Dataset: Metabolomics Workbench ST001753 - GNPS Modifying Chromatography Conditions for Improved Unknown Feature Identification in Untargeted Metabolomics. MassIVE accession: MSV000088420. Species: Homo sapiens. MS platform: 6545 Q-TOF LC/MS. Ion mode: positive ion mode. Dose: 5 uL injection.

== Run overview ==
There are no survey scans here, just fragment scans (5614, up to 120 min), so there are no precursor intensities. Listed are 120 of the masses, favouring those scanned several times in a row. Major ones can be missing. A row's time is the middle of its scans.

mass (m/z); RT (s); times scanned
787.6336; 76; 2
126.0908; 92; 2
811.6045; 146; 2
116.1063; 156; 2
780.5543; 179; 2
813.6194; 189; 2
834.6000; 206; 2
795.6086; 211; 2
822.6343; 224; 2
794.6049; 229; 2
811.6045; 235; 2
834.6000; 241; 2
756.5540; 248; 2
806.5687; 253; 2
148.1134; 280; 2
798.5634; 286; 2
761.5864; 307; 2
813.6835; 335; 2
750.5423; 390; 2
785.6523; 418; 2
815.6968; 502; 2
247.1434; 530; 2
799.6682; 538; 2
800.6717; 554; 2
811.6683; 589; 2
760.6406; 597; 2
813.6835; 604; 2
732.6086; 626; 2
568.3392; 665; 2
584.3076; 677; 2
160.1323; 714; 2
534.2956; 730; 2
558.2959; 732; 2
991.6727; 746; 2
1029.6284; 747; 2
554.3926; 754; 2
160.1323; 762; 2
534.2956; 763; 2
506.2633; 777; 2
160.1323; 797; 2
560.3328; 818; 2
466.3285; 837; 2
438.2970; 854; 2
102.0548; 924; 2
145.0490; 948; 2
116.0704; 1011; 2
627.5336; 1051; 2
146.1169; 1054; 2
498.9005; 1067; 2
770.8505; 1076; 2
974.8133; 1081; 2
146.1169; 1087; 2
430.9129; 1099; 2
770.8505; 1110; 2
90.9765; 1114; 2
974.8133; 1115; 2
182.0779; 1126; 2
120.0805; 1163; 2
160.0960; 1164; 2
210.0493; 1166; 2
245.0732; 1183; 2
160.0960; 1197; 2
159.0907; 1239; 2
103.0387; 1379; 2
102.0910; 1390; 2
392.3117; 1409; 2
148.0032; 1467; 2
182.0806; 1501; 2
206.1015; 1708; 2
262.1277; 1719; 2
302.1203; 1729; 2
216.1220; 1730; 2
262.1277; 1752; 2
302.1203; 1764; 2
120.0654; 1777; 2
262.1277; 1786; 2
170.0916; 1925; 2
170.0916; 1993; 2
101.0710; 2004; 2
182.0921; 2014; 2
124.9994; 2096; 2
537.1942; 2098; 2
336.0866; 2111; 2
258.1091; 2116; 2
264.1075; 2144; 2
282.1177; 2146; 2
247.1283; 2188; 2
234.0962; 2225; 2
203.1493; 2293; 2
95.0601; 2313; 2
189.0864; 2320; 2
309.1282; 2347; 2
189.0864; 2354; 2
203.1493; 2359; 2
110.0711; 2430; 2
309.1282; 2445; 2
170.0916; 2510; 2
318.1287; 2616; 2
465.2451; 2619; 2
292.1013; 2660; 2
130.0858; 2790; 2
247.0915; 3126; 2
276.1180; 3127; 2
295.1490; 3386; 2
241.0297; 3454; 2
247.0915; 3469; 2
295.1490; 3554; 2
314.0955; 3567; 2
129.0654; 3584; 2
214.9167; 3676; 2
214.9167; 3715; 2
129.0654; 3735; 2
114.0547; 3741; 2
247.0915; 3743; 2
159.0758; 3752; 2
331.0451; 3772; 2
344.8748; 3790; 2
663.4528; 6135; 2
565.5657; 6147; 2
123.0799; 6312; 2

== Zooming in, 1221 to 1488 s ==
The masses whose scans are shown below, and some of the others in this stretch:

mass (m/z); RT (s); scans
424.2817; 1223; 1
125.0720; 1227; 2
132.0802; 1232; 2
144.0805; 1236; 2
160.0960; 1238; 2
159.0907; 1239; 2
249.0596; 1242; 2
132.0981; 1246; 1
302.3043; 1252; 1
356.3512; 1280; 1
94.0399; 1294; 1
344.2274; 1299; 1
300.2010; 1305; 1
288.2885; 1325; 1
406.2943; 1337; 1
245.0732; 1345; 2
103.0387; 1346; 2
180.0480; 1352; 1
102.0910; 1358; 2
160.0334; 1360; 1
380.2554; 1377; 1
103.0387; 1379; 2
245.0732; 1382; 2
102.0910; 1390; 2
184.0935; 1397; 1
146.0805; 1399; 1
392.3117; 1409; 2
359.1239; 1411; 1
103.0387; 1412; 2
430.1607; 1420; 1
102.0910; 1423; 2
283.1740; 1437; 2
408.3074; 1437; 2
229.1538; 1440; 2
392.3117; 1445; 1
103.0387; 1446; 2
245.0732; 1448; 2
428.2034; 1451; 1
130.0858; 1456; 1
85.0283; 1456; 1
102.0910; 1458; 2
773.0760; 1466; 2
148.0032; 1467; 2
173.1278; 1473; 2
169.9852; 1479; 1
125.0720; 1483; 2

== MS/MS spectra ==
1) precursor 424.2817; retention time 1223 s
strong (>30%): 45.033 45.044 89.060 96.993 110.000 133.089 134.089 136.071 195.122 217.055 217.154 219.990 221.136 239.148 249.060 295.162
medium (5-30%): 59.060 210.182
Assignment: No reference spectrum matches. No confident formula. Low-mass fragments fit 89.060 C4H9O2+, 59.060 C2H7N2+, 45.033 C2H5O+. Possible markers: 89.060 (polyethylene glycol unit).

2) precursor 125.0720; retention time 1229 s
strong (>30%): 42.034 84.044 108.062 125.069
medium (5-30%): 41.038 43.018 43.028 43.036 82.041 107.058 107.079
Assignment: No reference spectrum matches. No confident formula. Low-mass fragments fit 84.044 C4H6NO+, 43.018 C2H3O+, 42.034 C2H4N+, 41.038 C3H5+. Possible markers: 84.044 (glutamate or glutamine fragment).

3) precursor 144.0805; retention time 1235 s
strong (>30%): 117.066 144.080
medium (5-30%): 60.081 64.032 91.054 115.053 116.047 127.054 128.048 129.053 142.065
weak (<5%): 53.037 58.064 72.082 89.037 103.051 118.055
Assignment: Ion formula C10H10N+; adduct and structure open. A better scan would help confirm this.

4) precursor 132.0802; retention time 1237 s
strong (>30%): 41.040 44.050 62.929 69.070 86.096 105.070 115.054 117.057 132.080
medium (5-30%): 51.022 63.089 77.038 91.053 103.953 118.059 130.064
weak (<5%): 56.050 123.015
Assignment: Ion formula C9H10N+; adduct and structure open. Class: Indoles and derivatives.

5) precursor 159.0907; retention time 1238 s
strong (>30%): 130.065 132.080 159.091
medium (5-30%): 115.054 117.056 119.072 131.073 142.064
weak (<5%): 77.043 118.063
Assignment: C10H11N2+; most likely C10H10N2 as [M+H]+. No structure assigned.
Structure candidates for C10H10N2 [M+H]+, most likely first: 1,2,3,4-tetrahydropyrrolo[2,3-b]indole, c1ccc2c3c([nH]c2c1)NCC3: 0.15; something else: 0.85

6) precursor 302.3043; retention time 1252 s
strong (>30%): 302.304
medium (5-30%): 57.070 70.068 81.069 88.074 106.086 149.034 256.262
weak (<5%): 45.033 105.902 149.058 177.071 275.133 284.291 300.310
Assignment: C18H40NO2+; most likely C18H39NO2 as [M+H]+. No structure assigned.
Structure candidates, most likely first: 2,2'-(Tetradecylimino)diethanol, CCCCCCCCCCCCCCN(CCO)CCO as [M+H]+: 0.16; stearic acid, CCCCCCCCCCCCCCCCCC(=O)O as [M+NH4]+: 0.04; something else: 0.80

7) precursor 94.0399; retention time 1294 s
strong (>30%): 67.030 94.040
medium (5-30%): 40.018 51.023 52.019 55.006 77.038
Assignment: C4H4N3+; most likely C4H3N3 as [M+H]+. No structure assigned.
Structure candidates for C4H3N3 [M+H]+, most likely first: 1H-imidazole-5-carbonitrile, N#Cc1cnc[nH]1: 0.08; 2-(aminomethylidene)propanedinitrile, N#CC(C#N)=CN: 0.07; something else: 0.85

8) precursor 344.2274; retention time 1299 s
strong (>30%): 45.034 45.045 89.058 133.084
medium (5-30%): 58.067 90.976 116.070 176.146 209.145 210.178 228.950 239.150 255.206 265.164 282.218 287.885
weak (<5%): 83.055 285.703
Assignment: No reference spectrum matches. No confident formula. Low-mass fragments fit 116.070 C5H10NO2+, 89.058 C4H9O2+, 45.034 C2H5O+. Possible markers: 89.058 (polyethylene glycol unit).

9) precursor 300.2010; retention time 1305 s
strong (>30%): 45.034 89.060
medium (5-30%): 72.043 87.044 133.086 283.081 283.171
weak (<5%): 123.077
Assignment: Likely Hexaethylene glycol, OCCOCCOCCOCCOCCOCCO (C12H26O7, [M+NH4]+).
Structure candidates for C12H26O7 [M+NH4]+, most likely first: Hexaethylene glycol, OCCOCCOCCOCCOCCOCCO: 0.89; something else: 0.11

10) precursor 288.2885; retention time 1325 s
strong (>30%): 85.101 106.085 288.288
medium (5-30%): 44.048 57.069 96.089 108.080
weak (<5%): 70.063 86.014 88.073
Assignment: Ion formula C17H38NO2+; adduct and structure open.

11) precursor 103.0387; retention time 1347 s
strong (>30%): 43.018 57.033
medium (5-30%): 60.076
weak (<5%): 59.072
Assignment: Ion formula C4H7O3+; adduct and structure open.

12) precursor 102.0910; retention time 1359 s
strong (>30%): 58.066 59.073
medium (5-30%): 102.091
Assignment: Ion formula C5H12NO+; adduct and structure open. Possibly formed in the source.

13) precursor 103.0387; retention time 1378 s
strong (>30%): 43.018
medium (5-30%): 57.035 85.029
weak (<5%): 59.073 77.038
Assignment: Ion formula C4H7O3+; adduct and structure open.

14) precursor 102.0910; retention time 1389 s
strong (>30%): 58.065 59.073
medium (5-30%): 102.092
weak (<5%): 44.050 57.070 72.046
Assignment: Tentatively Glycine betaine aldehyde, C[N+](C)(C)CC=O (C5H12NO, [M]+).
Structure candidates for C5H12NO [M]+, most likely first: Glycine betaine aldehyde, C[N+](C)(C)CC=O: 0.51; something else: 0.49

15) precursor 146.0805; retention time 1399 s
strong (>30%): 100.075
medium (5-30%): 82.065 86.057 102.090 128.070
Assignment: C6H12NO3+; most likely C6H11NO3 as [M+H]+. No structure assigned.

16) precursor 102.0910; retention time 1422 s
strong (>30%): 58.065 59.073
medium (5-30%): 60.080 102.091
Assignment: Ion formula C5H12NO+; adduct and structure open.
Structure candidates for C5H12NO [M]+, most likely first: Glycine betaine aldehyde, C[N+](C)(C)CC=O: 0.14; 1,1,2-trimethylaziridin-1-ium-2-ol, CC1(O)C[N+]1(C)C: 0.05; something else: 0.81

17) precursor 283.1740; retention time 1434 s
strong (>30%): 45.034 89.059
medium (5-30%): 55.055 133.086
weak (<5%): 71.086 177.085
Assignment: Tentatively Hexaethylene glycol, OCCOCCOCCOCCOCCOCCO (C12H26O7, [M+H]+).
Structure candidates for C12H26O7 [M+H]+, most likely first: Hexaethylene glycol, OCCOCCOCCOCCOCCOCCO: 0.69; something else: 0.31

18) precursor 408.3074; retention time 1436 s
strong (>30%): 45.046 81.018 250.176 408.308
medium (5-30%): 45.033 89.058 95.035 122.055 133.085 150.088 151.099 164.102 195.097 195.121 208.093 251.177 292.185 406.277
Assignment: Ion formula probably C24H42NO4+. The call may need more than this one scan. Some main peaks are unassigned, so the spectrum may be mixed.

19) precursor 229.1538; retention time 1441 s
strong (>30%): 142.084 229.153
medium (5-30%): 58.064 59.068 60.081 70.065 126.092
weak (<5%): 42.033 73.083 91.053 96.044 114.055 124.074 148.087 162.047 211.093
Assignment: Ion formula C11H21N2O3+; adduct and structure open.

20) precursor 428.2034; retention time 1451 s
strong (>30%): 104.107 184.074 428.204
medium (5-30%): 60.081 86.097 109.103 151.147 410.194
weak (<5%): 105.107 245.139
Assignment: Lipid LPC 9:1;O2 (C17H34NO9P, [M+H]+); chains and positions are not fixed.

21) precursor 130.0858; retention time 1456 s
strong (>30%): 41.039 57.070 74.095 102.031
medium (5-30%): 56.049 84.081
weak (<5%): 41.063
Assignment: C6H12NO2+; most likely C6H11NO2 as [M+H]+. No structure assigned.
Structure candidates for C6H11NO2 [M+H]+, most likely first: Pipecolic acid, O=C(O)C1CCCCN1: 0.21; 2-imino-4-methylpentanoic acid, CC(C)CC(=N)C(=O)O: 0.03; something else: 0.76

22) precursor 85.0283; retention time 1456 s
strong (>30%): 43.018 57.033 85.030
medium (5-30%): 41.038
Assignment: Ion formula C4H5O2+; adduct and structure open.

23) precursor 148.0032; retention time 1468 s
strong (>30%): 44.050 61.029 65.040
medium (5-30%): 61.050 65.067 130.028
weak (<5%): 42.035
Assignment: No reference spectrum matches. No confident formula.

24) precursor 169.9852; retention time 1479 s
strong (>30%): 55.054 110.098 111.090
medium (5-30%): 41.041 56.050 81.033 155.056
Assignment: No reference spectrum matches. No confident formula.

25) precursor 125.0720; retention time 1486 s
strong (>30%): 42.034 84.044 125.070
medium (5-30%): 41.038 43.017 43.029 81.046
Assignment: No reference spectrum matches. No confident formula. Low-mass fragments fit 81.046 C4H5N2+, 43.017 C2H3O+, 42.034 C2H4N+, 41.038 C3H5+.

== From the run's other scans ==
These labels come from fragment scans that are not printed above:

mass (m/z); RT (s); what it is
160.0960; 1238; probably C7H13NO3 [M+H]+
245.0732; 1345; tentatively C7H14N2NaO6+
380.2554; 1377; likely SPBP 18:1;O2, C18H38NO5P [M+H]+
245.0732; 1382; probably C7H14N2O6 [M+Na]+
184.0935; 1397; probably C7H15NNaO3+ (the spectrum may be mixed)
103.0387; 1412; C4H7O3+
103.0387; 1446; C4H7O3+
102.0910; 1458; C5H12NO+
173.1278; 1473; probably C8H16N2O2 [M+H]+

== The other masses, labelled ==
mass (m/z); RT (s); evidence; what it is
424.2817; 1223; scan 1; unlabelled
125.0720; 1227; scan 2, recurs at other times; unlabelled (perhaps background, or a peak's tail)
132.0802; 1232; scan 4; C9H10N+
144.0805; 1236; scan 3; probably C10H10N+
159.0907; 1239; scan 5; probably C10H10N2 [M+H]+
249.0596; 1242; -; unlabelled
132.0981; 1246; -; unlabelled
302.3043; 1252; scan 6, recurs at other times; probably C18H39NO2 [M+H]+ (perhaps background, or a peak's tail)
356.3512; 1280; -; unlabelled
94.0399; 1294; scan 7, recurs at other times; probably C4H3N3 [M+H]+ (perhaps background, or a peak's tail)
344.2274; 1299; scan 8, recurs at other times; unlabelled (perhaps background, or a peak's tail)
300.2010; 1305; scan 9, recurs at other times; likely Hexaethylene glycol, C12H26O7 [M+NH4]+, usually a lab contaminant (perhaps background, or a peak's tail)
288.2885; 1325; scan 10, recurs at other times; C17H38NO2+ (perhaps background, or a peak's tail)
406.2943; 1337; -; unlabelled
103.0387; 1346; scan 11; C4H7O3+
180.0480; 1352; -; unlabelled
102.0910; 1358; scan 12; C5H12NO+
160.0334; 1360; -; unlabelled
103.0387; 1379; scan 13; C4H7O3+
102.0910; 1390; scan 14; tentatively Glycine betaine aldehyde, C5H12NO [M]+
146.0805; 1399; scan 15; probably C6H11NO3 [M+H]+
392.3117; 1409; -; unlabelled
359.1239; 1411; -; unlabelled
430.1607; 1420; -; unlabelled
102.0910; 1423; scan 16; C5H12NO+
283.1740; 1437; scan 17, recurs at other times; tentatively Hexaethylene glycol, C12H26O7 [M+H]+, usually a lab contaminant (perhaps background, or a peak's tail)
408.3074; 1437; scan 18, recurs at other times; tentatively C24H42NO4+ (the spectrum may be mixed) (perhaps background, or a peak's tail)
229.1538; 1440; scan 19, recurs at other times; probably C11H21N2O3+ (perhaps background, or a peak's tail)
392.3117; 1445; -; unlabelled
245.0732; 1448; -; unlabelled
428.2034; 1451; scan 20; LPC 9:1;O2, C17H34NO9P [M+H]+
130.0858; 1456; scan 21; probably C6H11NO2 [M+H]+
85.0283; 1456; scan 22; C4H5O2+
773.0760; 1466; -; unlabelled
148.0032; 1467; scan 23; unlabelled
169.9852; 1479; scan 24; unlabelled
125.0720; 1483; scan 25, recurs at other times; unlabelled (perhaps background, or a peak's tail)